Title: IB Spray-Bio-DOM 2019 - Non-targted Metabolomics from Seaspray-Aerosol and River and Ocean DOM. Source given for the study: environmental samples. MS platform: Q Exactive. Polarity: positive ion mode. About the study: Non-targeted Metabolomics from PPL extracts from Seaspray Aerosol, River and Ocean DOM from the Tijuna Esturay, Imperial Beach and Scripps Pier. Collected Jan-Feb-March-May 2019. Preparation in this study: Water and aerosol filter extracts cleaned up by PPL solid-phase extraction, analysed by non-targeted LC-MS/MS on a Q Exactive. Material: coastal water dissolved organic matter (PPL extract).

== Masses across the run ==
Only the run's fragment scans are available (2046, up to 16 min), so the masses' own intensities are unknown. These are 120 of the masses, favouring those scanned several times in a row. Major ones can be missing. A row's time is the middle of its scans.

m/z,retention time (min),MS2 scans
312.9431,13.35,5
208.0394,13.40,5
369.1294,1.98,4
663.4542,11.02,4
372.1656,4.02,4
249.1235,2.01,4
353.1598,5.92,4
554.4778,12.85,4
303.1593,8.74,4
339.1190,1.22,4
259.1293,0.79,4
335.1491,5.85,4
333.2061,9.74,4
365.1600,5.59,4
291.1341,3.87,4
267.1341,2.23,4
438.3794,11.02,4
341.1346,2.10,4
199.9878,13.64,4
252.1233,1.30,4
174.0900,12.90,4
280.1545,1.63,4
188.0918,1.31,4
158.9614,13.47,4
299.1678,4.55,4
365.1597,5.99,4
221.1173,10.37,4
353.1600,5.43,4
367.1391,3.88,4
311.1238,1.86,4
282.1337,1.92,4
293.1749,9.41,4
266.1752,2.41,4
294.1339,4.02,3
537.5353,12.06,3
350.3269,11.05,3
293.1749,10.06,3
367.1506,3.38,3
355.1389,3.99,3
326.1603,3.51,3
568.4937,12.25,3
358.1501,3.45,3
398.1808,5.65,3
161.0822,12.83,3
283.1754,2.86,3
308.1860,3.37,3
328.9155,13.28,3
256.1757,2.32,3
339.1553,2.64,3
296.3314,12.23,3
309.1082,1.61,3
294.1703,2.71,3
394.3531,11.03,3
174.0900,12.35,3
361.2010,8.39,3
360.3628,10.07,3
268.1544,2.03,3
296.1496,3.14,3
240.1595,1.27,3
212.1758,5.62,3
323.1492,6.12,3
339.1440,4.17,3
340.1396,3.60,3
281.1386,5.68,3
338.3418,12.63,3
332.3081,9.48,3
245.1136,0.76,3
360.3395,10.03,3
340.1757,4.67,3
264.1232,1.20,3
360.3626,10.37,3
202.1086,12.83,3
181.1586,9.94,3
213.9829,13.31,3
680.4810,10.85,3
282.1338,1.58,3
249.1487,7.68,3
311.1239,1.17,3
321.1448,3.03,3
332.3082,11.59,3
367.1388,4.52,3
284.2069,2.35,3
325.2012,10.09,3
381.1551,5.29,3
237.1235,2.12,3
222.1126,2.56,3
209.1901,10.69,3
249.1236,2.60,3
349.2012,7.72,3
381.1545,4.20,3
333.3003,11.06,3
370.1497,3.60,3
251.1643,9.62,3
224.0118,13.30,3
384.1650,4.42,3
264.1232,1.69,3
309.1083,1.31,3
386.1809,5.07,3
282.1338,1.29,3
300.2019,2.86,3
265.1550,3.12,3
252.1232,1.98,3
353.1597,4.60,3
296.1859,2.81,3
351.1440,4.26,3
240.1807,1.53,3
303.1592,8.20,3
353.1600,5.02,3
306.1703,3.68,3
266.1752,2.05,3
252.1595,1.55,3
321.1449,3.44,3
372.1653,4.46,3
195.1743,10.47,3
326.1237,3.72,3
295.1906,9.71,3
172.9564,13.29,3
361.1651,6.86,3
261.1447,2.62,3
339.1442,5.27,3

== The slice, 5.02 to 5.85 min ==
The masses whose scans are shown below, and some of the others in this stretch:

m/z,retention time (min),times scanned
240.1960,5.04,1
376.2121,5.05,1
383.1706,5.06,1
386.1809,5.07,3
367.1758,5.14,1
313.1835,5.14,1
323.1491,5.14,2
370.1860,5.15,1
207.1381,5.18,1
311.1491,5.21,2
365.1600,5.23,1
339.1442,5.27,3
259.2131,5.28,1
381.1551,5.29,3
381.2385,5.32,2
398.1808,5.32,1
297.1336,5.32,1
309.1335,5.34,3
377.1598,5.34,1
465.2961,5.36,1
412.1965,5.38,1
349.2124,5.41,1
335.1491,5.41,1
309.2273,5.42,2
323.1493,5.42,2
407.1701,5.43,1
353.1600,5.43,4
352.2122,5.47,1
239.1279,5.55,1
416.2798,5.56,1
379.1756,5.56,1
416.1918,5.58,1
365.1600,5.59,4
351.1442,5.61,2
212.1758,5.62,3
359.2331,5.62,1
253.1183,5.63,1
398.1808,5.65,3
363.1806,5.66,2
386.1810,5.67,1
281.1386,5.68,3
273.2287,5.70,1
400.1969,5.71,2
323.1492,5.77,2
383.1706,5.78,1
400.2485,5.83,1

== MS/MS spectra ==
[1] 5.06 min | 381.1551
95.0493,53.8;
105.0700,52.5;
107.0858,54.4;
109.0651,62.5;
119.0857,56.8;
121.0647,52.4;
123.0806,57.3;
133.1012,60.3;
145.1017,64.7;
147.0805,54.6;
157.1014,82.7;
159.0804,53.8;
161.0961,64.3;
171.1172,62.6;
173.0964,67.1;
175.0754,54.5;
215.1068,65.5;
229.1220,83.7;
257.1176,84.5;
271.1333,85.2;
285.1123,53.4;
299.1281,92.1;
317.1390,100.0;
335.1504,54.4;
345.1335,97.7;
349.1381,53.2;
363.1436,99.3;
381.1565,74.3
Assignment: Ion formula C19H25O8+; adduct and structure open.
Assigned peaks: 381.1565 C19H25O8+ (precursor); 363.1436 C19H23O7+ loss of H2O; 345.1335 C19H21O6+ loss of 2 H2O; 317.1390 C18H21O5+ loss of CH2O2 + H2O; 299.1281 C18H19O4+; 285.1123 C17H17O4+; 271.1333 C17H19O3+; 257.1176 C16H17O3+; 229.1220 C15H17O2+; 215.1068 C14H15O2+; 175.0754 C11H11O2+; 173.0964 C12H13O+; 171.1172 C13H15+; 159.0804 C11H11O+; 157.1014 C12H13+; 147.0805 C10H11O+; 123.0806 C8H11O+; 121.0647 C8H9O+; 119.0857 C9H11+; 109.0651 C7H9O+; 107.0858 C8H11+; 105.0700 C8H9+; 95.0493 C6H7O+

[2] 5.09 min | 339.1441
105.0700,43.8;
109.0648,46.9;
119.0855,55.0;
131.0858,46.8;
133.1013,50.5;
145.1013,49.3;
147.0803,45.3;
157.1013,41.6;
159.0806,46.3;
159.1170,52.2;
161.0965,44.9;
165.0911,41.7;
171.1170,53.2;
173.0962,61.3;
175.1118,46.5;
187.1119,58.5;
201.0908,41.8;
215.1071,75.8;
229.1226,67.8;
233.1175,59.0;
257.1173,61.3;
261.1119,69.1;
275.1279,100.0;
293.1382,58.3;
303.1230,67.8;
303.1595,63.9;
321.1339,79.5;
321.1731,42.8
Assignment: C17H23O7+; most likely C17H22O7 as [M+H]+. No structure assigned.
Assigned peaks: 321.1339 C17H21O6+ loss of H2O; 303.1230 C17H19O5+ loss of 2 H2O; 293.1382 C16H21O5+ loss of CH2O2; 275.1279 C16H19O4+ loss of CH2O2 + H2O; 261.1119 C15H17O4+ loss of C2H6O3; 257.1173 C16H17O3+; 233.1175 C14H17O3+; 229.1226 C15H17O2+; 215.1071 C14H15O2+; 201.0908 C13H13O2+; 187.1119 C13H15O+; 175.1118 C12H15O+; 173.0962 C12H13O+; 171.1170 C13H15+; 165.0911 C10H13O2+; 159.1170 C12H15+; 159.0806 C11H11O+; 157.1013 C12H13+; 147.0803 C10H11O+; 131.0858 C10H11+; 119.0855 C9H11+; 109.0648 C7H9O+; 105.0700 C8H9+

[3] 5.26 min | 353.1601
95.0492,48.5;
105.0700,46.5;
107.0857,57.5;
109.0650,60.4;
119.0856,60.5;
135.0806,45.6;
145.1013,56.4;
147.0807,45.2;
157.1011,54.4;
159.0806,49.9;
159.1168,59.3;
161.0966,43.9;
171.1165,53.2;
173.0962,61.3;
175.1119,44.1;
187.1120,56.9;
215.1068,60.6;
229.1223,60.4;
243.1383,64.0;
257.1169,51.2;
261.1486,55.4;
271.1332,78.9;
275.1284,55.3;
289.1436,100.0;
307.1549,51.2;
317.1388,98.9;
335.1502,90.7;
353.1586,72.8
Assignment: C18H25O7+; most likely C18H24O7 as [M+H]+. No structure assigned.
Assigned peaks: 353.1586 C18H25O7+ (precursor); 335.1502 C18H23O6+ loss of H2O; 317.1388 C18H21O5+ loss of 2 H2O; 307.1549 C17H23O5+ loss of CH2O2; 289.1436 C17H21O4+ loss of CH2O2 + H2O; 275.1284 C16H19O4+ loss of C2H6O3; 271.1332 C17H19O3+; 261.1486 C16H21O3+ loss of C2H4O4; 257.1169 C16H17O3+; 243.1383 C16H19O2+; 229.1223 C15H17O2+; 215.1068 C14H15O2+; 187.1120 C13H15O+; 175.1119 C12H15O+; 173.0962 C12H13O+; 171.1165 C13H15+; 159.1168 C12H15+; 159.0806 C11H11O+; 157.1011 C12H13+; 147.0807 C10H11O+; 119.0856 C9H11+; 109.0650 C7H9O+; 107.0857 C8H11+; 105.0700 C8H9+; 95.0492 C6H7O+

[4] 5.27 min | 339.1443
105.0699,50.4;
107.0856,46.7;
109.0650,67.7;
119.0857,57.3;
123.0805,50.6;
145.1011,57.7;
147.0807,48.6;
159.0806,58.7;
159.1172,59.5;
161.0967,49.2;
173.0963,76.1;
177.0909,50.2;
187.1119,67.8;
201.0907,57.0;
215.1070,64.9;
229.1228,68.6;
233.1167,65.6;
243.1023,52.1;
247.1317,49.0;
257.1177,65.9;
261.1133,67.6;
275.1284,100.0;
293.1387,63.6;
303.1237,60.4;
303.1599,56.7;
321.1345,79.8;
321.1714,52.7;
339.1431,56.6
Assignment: C17H23O7+; most likely C17H22O7 as [M+H]+. No structure assigned.
Assigned peaks: 339.1431 C17H23O7+ (precursor); 321.1345 C17H21O6+ loss of H2O; 303.1237 C17H19O5+ loss of 2 H2O; 293.1387 C16H21O5+ loss of CH2O2; 275.1284 C16H19O4+ loss of CH2O2 + H2O; 261.1133 C15H17O4+ loss of C2H6O3; 257.1177 C16H17O3+; 243.1023 C15H15O3+; 233.1167 C14H17O3+; 229.1228 C15H17O2+; 215.1070 C14H15O2+; 201.0907 C13H13O2+; 187.1119 C13H15O+; 177.0909 C11H13O2+; 173.0963 C12H13O+; 159.1172 C12H15+; 159.0806 C11H11O+; 147.0807 C10H11O+; 123.0805 C8H11O+; 119.0857 C9H11+; 109.0650 C7H9O+; 107.0856 C8H11+; 105.0699 C8H9+

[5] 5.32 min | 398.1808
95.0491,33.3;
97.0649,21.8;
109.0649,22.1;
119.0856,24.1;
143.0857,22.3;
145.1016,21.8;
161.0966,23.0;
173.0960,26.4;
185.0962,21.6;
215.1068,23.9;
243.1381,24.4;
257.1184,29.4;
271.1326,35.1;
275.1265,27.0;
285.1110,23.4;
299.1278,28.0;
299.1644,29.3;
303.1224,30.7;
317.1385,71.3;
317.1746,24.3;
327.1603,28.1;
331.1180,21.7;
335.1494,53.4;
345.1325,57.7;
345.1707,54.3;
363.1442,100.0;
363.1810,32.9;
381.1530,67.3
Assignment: C19H28NO8+; most likely C19H24O8 as [M+NH4]+. No structure assigned.
Assigned peaks: 363.1442 C19H23O7+ loss of H2O + NH3; 345.1325 C19H21O6+ loss of 2 H2O + NH3; 335.1494 C18H23O6+ loss of CH5NO2; 331.1180 C18H19O6+; 317.1385 C18H21O5+; 303.1224 C17H19O5+; 299.1278 C18H19O4+; 271.1326 C17H19O3+; 257.1184 C16H17O3+; 243.1381 C16H19O2+; 215.1068 C14H15O2+; 185.0962 C13H13O+; 173.0960 C12H13O+; 143.0857 C11H11+; 119.0856 C9H11+; 109.0649 C7H9O+; 97.0649 C6H9O+; 95.0491 C6H7O+

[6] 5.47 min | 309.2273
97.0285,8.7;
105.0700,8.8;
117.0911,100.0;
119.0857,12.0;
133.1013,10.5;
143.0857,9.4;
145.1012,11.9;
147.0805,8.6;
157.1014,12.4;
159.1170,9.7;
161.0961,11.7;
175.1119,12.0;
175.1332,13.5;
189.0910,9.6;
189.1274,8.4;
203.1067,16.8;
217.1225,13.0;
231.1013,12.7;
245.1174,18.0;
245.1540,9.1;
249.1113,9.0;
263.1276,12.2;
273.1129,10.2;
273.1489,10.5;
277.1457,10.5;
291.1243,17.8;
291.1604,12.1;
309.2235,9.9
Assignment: C15H33O6+; most likely C15H32O6 as [M+H]+. No structure assigned.
Assigned peaks: 175.1332 C9H19O3+; 159.1170 C12H15+; 157.1014 C12H13+; 147.0805 C10H11O+; 143.0857 C11H11+; 119.0857 C9H11+; 117.0911 C6H13O2+; 105.0700 C8H9+; 97.0285 C5H5O2+

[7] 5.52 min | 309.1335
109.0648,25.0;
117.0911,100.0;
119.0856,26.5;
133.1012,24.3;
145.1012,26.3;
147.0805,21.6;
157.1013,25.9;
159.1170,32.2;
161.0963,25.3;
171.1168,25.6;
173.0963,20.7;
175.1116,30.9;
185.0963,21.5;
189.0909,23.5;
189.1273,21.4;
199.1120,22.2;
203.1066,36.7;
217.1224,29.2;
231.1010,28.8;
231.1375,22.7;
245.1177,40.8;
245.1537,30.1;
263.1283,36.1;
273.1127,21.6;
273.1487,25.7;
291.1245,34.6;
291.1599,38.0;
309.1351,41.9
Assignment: C16H21O6+; most likely C16H20O6 as [M+H]+. No structure assigned.
Assigned peaks: 309.1351 C16H21O6+ (precursor); 273.1127 C16H17O4+ loss of 2 H2O; 263.1283 C15H19O4+ loss of CH2O2; 245.1177 C15H17O3+ loss of CH2O2 + H2O; 231.1375 C15H19O2+ loss of CH2O4; 231.1010 C14H15O3+ loss of C2H6O3; 217.1224 C14H17O2+ loss of C2H4O4; 203.1066 C13H15O2+; 199.1120 C14H15O+; 189.1273 C13H17O+; 189.0909 C12H13O2+; 185.0963 C13H13O+; 175.1116 C12H15O+; 173.0963 C12H13O+; 171.1168 C13H15+; 159.1170 C12H15+; 157.1013 C12H13+; 147.0805 C10H11O+; 119.0856 C9H11+; 117.0911 C6H13O2+; 109.0648 C7H9O+

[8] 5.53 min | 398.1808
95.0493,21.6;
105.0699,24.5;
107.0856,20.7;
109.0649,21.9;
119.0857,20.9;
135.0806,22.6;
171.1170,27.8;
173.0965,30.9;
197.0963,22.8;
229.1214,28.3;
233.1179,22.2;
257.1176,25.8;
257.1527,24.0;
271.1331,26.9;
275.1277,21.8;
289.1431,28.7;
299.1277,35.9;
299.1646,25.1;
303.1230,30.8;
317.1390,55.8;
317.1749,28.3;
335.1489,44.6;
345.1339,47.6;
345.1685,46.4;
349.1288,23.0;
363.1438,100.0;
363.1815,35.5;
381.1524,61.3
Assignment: C19H28NO8+; most likely C19H24O8 as [M+NH4]+. No structure assigned.
Assigned peaks: 363.1438 C19H23O7+ loss of H2O + NH3; 349.1288 C18H21O7+; 345.1339 C19H21O6+ loss of 2 H2O + NH3; 335.1489 C18H23O6+ loss of CH5NO2; 317.1390 C18H21O5+; 303.1230 C17H19O5+; 299.1277 C18H19O4+; 289.1431 C17H21O4+; 275.1277 C16H19O4+; 271.1331 C17H19O3+; 257.1176 C16H17O3+; 233.1179 C14H17O3+; 197.0963 C14H13O+; 173.0965 C12H13O+; 171.1170 C13H15+; 119.0857 C9H11+; 109.0649 C7H9O+; 107.0856 C8H11+; 105.0699 C8H9+; 95.0493 C6H7O+

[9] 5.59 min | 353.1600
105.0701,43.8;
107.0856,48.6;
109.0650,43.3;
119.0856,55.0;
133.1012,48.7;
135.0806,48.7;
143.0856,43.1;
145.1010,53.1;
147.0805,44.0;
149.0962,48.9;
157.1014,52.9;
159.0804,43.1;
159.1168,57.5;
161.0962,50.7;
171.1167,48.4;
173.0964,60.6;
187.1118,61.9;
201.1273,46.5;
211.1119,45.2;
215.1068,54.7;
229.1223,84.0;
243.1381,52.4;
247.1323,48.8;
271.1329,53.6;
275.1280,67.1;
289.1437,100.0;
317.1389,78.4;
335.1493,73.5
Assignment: C18H25O7+; most likely C18H24O7 as [M+H]+. No structure assigned.
Assigned peaks: 335.1493 C18H23O6+ loss of H2O; 317.1389 C18H21O5+ loss of 2 H2O; 289.1437 C17H21O4+ loss of CH2O2 + H2O; 275.1280 C16H19O4+ loss of C2H6O3; 271.1329 C17H19O3+; 247.1323 C15H19O3+; 243.1381 C16H19O2+; 229.1223 C15H17O2+; 215.1068 C14H15O2+; 211.1119 C15H15O+; 201.1273 C14H17O+; 187.1118 C13H15O+; 173.0964 C12H13O+; 171.1167 C13H15+; 159.1168 C12H15+; 159.0804 C11H11O+; 157.1014 C12H13+; 149.0962 C10H13O+; 147.0805 C10H11O+; 143.0856 C11H11+; 119.0856 C9H11+; 109.0650 C7H9O+; 107.0856 C8H11+; 105.0701 C8H9+

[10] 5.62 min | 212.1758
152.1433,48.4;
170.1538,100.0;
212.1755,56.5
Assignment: C11H22N3O+; most likely C11H21N3O as [M+H]+. No structure assigned.
Assigned peaks: 212.1755 C11H22N3O+ (precursor); 170.1538 C10H20NO+ loss of CH2N2; 152.1433 C10H18N+ loss of CH4N2O

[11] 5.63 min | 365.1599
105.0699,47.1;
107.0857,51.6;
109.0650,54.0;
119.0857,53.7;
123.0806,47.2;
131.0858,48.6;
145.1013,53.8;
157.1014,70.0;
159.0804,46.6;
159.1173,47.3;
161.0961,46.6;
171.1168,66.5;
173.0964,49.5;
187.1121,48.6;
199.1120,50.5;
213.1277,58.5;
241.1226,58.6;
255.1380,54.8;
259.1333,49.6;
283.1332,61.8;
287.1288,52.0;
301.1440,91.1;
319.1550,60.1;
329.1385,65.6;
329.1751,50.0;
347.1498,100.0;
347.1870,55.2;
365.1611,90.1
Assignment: Ion formula C19H25O7+; adduct and structure open.
Assigned peaks: 365.1611 C19H25O7+ (precursor); 347.1498 C19H23O6+ loss of H2O; 329.1385 C19H21O5+ loss of 2 H2O; 319.1550 C18H23O5+ loss of CH2O2; 301.1440 C18H21O4+ loss of CH2O2 + H2O; 287.1288 C17H19O4+ loss of C2H6O3; 283.1332 C18H19O3+; 259.1333 C16H19O3+; 255.1380 C17H19O2+; 241.1226 C16H17O2+; 213.1277 C15H17O+; 199.1120 C14H15O+; 187.1121 C13H15O+; 173.0964 C12H13O+; 171.1168 C13H15+; 159.1173 C12H15+; 159.0804 C11H11O+; 157.1014 C12H13+; 131.0858 C10H11+; 123.0806 C8H11O+; 119.0857 C9H11+; 109.0650 C7H9O+; 107.0857 C8H11+; 105.0699 C8H9+

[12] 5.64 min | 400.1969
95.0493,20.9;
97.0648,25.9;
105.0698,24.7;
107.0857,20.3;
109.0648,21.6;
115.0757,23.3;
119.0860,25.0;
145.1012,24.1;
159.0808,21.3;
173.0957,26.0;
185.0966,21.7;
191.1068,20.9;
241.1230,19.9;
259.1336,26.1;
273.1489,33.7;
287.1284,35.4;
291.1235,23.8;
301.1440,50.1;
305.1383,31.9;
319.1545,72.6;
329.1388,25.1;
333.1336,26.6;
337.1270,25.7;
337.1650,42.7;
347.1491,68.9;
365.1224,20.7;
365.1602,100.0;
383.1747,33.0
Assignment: C19H30NO8+; most likely C19H26O8 as [M+NH4]+. No structure assigned.
Assigned peaks: 365.1602 C19H25O7+ loss of H2O + NH3; 347.1491 C19H23O6+ loss of 2 H2O + NH3; 337.1650 C18H25O6+ loss of CH5NO2; 333.1336 C18H21O6+; 329.1388 C19H21O5+; 319.1545 C18H23O5+; 305.1383 C17H21O5+; 301.1440 C18H21O4+; 291.1235 C16H19O5+; 287.1284 C17H19O4+; 273.1489 C17H21O3+; 259.1336 C16H19O3+; 241.1230 C16H17O2+; 191.1068 C12H15O2+; 185.0966 C13H13O+; 173.0957 C12H13O+; 159.0808 C11H11O+; 119.0860 C9H11+; 115.0757 C6H11O2+; 109.0648 C7H9O+; 107.0857 C8H11+; 105.0698 C8H9+; 97.0648 C6H9O+; 95.0493 C6H7O+

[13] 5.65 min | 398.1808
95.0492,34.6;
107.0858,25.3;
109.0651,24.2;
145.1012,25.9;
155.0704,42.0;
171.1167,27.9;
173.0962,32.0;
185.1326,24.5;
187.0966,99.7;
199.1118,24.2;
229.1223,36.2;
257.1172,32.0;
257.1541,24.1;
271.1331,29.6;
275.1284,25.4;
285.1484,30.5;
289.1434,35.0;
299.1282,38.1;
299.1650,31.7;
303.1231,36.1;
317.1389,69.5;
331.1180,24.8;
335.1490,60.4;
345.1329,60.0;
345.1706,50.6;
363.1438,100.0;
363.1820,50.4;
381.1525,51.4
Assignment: C19H28NO8+; most likely C19H24O8 as [M+NH4]+. No structure assigned.
Assigned peaks: 363.1438 C19H23O7+ loss of H2O + NH3; 345.1329 C19H21O6+ loss of 2 H2O + NH3; 335.1490 C18H23O6+ loss of CH5NO2; 331.1180 C18H19O6+; 317.1389 C18H21O5+; 303.1231 C17H19O5+; 299.1282 C18H19O4+; 289.1434 C17H21O4+; 285.1484 C18H21O3+; 275.1284 C16H19O4+; 271.1331 C17H19O3+; 257.1541 C17H21O2+; 257.1172 C16H17O3+; 229.1223 C15H17O2+; 199.1118 C14H15O+; 187.0966 C9H15O4+; 185.1326 C14H17+; 173.0962 C12H13O+; 171.1167 C13H15+; 155.0704 C8H11O3+; 109.0651 C7H9O+; 107.0858 C8H11+; 95.0492 C6H7O+

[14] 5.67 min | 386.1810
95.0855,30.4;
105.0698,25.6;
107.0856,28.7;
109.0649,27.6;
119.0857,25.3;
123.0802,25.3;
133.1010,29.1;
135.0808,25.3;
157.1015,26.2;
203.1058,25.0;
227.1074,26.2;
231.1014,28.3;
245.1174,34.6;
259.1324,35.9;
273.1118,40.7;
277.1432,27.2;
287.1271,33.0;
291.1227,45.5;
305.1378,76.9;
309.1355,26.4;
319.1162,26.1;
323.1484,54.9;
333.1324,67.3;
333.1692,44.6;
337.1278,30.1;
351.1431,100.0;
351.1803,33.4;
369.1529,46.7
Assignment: C18H28NO8+; most likely C18H24O8 as [M+NH4]+. No structure assigned.
Assigned peaks: 351.1431 C18H23O7+ loss of H2O + NH3; 337.1278 C17H21O7+; 333.1324 C18H21O6+ loss of 2 H2O + NH3; 323.1484 C17H23O6+ loss of CH5NO2; 305.1378 C17H21O5+; 291.1227 C16H19O5+; 287.1271 C17H19O4+; 277.1432 C16H21O4+; 273.1118 C16H17O4+; 259.1324 C16H19O3+; 245.1174 C15H17O3+; 227.1074 C15H15O2+; 157.1015 C12H13+; 123.0802 C8H11O+; 119.0857 C9H11+; 109.0649 C7H9O+; 107.0856 C8H11+; 105.0698 C8H9+; 95.0855 C7H11+

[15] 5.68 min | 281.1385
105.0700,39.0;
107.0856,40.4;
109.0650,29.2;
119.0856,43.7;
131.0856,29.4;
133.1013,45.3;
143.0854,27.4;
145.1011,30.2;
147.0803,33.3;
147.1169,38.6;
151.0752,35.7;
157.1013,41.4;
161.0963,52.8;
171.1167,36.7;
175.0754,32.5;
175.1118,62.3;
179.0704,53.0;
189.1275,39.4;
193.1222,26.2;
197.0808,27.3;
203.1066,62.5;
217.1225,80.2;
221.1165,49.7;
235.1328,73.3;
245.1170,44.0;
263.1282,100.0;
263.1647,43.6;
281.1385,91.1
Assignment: C15H21O5+; most likely C15H20O5 as [M+H]+. No structure assigned.
Assigned peaks: 281.1385 C15H21O5+ (precursor); 263.1282 C15H19O4+ loss of H2O; 245.1170 C15H17O3+ loss of 2 H2O; 235.1328 C14H19O3+ loss of CH2O2; 221.1165 C13H17O3+ loss of C2H4O2; 217.1225 C14H17O2+ loss of CH2O2 + H2O; 203.1066 C13H15O2+ loss of C2H6O3; 197.0808 C10H13O4+ loss of C5H8O; 193.1222 C12H17O2+ loss of C3H4O3; 189.1275 C13H17O+ loss of C2H4O4; 179.0704 C10H11O3+; 175.1118 C12H15O+; 175.0754 C11H11O2+; 171.1167 C13H15+; 157.1013 C12H13+; 151.0752 C9H11O2+; 147.1169 C11H15+; 147.0803 C10H11O+; 143.0854 C11H11+; 131.0856 C10H11+; 119.0856 C9H11+; 109.0650 C7H9O+; 107.0856 C8H11+; 105.0700 C8H9+

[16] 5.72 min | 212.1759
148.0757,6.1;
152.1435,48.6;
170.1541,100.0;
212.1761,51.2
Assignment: C11H22N3O+; most likely C11H21N3O as [M+H]+. No structure assigned.
Assigned peaks: 212.1761 C11H22N3O+ (precursor); 170.1541 C10H20NO+ loss of CH2N2; 152.1435 C10H18N+ loss of CH4N2O

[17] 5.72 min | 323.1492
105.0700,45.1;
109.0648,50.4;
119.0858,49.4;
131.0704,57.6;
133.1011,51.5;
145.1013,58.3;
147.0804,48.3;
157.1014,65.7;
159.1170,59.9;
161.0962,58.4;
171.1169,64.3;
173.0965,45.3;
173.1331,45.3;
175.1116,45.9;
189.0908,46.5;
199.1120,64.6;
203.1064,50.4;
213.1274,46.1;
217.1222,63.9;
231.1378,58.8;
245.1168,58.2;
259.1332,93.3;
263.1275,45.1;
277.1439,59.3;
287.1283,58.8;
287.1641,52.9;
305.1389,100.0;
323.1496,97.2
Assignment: Ion formula C17H23O6+; adduct and structure open.
Assigned peaks: 323.1496 C17H23O6+ (precursor); 305.1389 C17H21O5+ loss of H2O; 287.1283 C17H19O4+ loss of 2 H2O; 277.1439 C16H21O4+ loss of CH2O2; 263.1275 C15H19O4+ loss of C2H4O2; 259.1332 C16H19O3+ loss of CH2O2 + H2O; 245.1168 C15H17O3+ loss of C2H6O3; 231.1378 C15H19O2+ loss of C2H4O4; 217.1222 C14H17O2+; 213.1274 C15H17O+; 203.1064 C13H15O2+; 199.1120 C14H15O+; 189.0908 C12H13O2+; 175.1116 C12H15O+; 173.1331 C13H17+; 173.0965 C12H13O+; 171.1169 C13H15+; 159.1170 C12H15+; 157.1014 C12H13+; 147.0804 C10H11O+; 131.0704 C6H11O3+; 119.0858 C9H11+; 109.0648 C7H9O+; 105.0700 C8H9+

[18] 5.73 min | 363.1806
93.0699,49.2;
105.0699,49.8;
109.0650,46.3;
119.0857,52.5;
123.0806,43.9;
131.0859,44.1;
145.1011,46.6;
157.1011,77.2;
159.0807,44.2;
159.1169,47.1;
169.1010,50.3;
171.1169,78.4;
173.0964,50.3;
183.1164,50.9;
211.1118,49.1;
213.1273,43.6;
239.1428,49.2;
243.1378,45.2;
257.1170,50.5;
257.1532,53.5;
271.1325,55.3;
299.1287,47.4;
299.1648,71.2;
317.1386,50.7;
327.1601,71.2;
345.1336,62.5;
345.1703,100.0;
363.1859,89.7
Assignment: Ion formula C20H27O6+; adduct and structure open.
Assigned peaks: 345.1703 C20H25O5+ loss of H2O; 327.1601 C20H23O4+ loss of 2 H2O; 317.1386 C18H21O5+ loss of C2H6O; 299.1648 C19H23O3+ loss of CH2O2 + H2O; 299.1287 C18H19O4+; 271.1325 C17H19O3+ loss of C3H8O3; 257.1532 C17H21O2+; 257.1170 C16H17O3+; 243.1378 C16H19O2+; 239.1428 C17H19O+; 213.1273 C15H17O+; 211.1118 C15H15O+; 183.1164 C14H15+; 173.0964 C12H13O+; 171.1169 C13H15+; 169.1010 C13H13+; 159.1169 C12H15+; 159.0807 C11H11O+; 157.1011 C12H13+; 131.0859 C10H11+; 123.0806 C8H11O+; 119.0857 C9H11+; 109.0650 C7H9O+; 105.0699 C8H9+; 93.0699 C7H9+

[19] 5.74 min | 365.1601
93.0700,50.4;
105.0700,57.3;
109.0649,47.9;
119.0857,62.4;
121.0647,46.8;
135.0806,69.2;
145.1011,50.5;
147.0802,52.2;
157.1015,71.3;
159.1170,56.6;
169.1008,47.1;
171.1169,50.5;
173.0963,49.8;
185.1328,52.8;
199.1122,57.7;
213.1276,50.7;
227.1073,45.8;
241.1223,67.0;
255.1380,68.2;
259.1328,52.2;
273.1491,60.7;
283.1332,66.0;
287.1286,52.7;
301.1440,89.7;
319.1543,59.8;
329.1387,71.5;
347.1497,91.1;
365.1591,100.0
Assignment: Ion formula C19H25O7+; adduct and structure open.
Assigned peaks: 365.1591 C19H25O7+ (precursor); 347.1497 C19H23O6+ loss of H2O; 329.1387 C19H21O5+ loss of 2 H2O; 319.1543 C18H23O5+ loss of CH2O2; 301.1440 C18H21O4+ loss of CH2O2 + H2O; 287.1286 C17H19O4+ loss of C2H6O3; 283.1332 C18H19O3+; 273.1491 C17H21O3+ loss of C2H4O4; 259.1328 C16H19O3+; 255.1380 C17H19O2+; 241.1223 C16H17O2+; 227.1073 C15H15O2+; 213.1276 C15H17O+; 199.1122 C14H15O+; 185.1328 C14H17+; 173.0963 C12H13O+; 171.1169 C13H15+; 169.1008 C13H13+; 159.1170 C12H15+; 157.1015 C12H13+; 147.0802 C10H11O+; 121.0647 C8H9O+; 119.0857 C9H11+; 109.0649 C7H9O+; 105.0700 C8H9+; 93.0700 C7H9+

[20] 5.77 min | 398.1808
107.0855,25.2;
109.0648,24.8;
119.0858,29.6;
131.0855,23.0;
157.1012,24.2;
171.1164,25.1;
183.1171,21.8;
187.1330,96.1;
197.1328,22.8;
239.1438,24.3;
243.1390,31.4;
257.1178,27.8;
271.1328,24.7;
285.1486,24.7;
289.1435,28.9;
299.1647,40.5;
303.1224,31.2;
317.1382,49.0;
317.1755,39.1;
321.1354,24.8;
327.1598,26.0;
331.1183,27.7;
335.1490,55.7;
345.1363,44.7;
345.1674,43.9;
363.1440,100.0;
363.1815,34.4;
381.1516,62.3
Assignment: C19H28NO8+; most likely C19H24O8 as [M+NH4]+. No structure assigned.
Assigned peaks: 363.1440 C19H23O7+ loss of H2O + NH3; 335.1490 C18H23O6+ loss of CH5NO2; 331.1183 C18H19O6+; 317.1382 C18H21O5+; 303.1224 C17H19O5+; 289.1435 C17H21O4+; 285.1486 C18H21O3+; 271.1328 C17H19O3+; 257.1178 C16H17O3+; 243.1390 C16H19O2+; 239.1438 C17H19O+; 197.1328 C15H17+; 187.1330 C10H19O3+; 183.1171 C14H15+; 171.1164 C13H15+; 157.1012 C12H13+; 131.0855 C10H11+; 119.0858 C9H11+; 109.0648 C7H9O+; 107.0855 C8H11+

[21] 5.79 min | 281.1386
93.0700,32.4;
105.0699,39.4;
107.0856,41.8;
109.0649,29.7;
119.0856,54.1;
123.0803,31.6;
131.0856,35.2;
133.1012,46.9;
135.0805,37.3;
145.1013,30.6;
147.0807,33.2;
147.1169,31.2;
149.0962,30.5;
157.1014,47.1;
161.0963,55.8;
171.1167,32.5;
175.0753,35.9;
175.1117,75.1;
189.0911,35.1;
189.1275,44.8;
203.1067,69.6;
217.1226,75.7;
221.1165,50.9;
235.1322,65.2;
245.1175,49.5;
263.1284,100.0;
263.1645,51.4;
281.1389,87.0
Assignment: Level 3: related to the [M+H-H2O]+ ion of artemisinin, CC1CCC2C(C)C(=O)OC3OC4(C)CCC1C32OO4, with +O (+15.9949 Da). That gives C15H21O5+. Treat the relationship as a lead only.
Assigned peaks: 281.1389 C15H21O5+ (precursor); 263.1284 C15H19O4+ loss of H2O; 245.1175 C15H17O3+ loss of 2 H2O; 235.1322 C14H19O3+ loss of CH2O2; 221.1165 C13H17O3+ loss of C2H4O2; 217.1226 C14H17O2+ loss of CH2O2 + H2O; 203.1067 C13H15O2+ loss of C2H6O3; 189.1275 C13H17O+ loss of C2H4O4; 189.0911 C12H13O2+ loss of C3H8O3; 175.1117 C12H15O+; 175.0753 C11H11O2+; 149.0962 C10H13O+; 147.0807 C10H11O+; 131.0856 C10H11+; 123.0803 C8H11O+; 119.0856 C9H11+; 109.0649 C7H9O+; 107.0856 C8H11+; 105.0699 C8H9+; 93.0700 C7H9+

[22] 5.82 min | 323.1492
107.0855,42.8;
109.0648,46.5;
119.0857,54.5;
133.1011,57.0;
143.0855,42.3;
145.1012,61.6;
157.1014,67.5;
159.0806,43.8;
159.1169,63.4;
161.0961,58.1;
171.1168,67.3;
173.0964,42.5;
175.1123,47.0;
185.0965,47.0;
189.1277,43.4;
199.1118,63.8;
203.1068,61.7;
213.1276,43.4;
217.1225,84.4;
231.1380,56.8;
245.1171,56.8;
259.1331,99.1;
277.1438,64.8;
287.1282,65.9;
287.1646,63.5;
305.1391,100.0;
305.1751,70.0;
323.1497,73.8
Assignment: Ion formula C17H23O6+; adduct and structure open.
Assigned peaks: 323.1497 C17H23O6+ (precursor); 305.1391 C17H21O5+ loss of H2O; 287.1282 C17H19O4+ loss of 2 H2O; 277.1438 C16H21O4+ loss of CH2O2; 259.1331 C16H19O3+ loss of CH2O2 + H2O; 245.1171 C15H17O3+ loss of C2H6O3; 231.1380 C15H19O2+ loss of C2H4O4; 217.1225 C14H17O2+; 213.1276 C15H17O+; 203.1068 C13H15O2+; 199.1118 C14H15O+; 189.1277 C13H17O+; 185.0965 C13H13O+; 175.1123 C12H15O+; 173.0964 C12H13O+; 171.1168 C13H15+; 159.1169 C12H15+; 159.0806 C11H11O+; 157.1014 C12H13+; 143.0855 C11H11+; 119.0857 C9H11+; 109.0648 C7H9O+; 107.0855 C8H11+

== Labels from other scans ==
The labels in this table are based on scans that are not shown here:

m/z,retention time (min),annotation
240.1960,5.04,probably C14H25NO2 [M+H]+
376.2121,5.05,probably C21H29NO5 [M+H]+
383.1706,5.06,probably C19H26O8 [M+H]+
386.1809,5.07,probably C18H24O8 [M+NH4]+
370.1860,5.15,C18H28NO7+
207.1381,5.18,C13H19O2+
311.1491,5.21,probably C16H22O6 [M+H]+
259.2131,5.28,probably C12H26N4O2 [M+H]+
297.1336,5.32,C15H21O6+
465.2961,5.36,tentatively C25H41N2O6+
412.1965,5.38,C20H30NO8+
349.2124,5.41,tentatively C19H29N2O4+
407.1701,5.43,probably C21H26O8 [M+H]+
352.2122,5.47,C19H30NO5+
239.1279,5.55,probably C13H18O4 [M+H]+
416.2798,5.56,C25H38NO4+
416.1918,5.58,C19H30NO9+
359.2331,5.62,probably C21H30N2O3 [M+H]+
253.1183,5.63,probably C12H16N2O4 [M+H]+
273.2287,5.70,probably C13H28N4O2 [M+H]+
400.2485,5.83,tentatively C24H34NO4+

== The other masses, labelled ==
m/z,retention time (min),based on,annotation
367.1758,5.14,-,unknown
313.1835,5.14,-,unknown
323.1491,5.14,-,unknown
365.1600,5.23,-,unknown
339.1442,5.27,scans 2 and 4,probably C17H22O7 [M+H]+
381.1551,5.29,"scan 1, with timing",probably [M+H]+ of the molecule that gives 398.1808 (C19H24O8)
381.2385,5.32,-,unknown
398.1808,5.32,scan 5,probably C19H24O8 [M+NH4]+
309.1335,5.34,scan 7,probably C16H20O6 [M+H]+
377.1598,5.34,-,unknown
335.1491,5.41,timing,probably [M+H-H2O]+ of the molecule that gives 353.1600 (C18H24O7)
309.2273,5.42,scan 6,probably C15H32O6 [M+H]+
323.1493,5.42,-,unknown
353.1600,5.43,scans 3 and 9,probably C18H24O7 [M+H]+
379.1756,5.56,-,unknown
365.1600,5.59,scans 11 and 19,C19H25O7+
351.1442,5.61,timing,probably [M+H-H2O]+ of the molecule that gives 386.1810 (C18H24O8)
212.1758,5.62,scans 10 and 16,probably C11H21N3O [M+H]+
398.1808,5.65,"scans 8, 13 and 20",probably C19H24O8 [M+NH4]+
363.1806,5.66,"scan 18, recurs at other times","C20H27O6+ (perhaps background, or a peak's tail)"
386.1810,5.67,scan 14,probably C18H24O8 [M+NH4]+
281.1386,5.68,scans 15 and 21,probably C15H20O5 [M+H]+
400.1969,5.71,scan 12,probably C19H26O8 [M+NH4]+
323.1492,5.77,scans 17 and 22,C17H23O6+
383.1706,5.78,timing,probably [M+H]+ of the molecule that gives 400.1969 (C19H26O8)

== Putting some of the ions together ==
- At 5.32 min, 2 masses probably come from one molecule, C19H24O8: 398.1808 [M+NH4]+ and 381.1551 [M+H]+.
- At 5.43 min, 2 masses probably come from one molecule, C18H24O7: 353.1600 [M+H]+ and 335.1491 [M+H-H2O]+.
- At 5.67 min, 2 masses probably come from one molecule, C18H24O8: 386.1810 [M+NH4]+ and 351.1442 [M+H-H2O]+.
- At 5.71 min, 2 masses probably come from one molecule, C19H26O8: 400.1969 [M+NH4]+ and 383.1706 [M+H]+.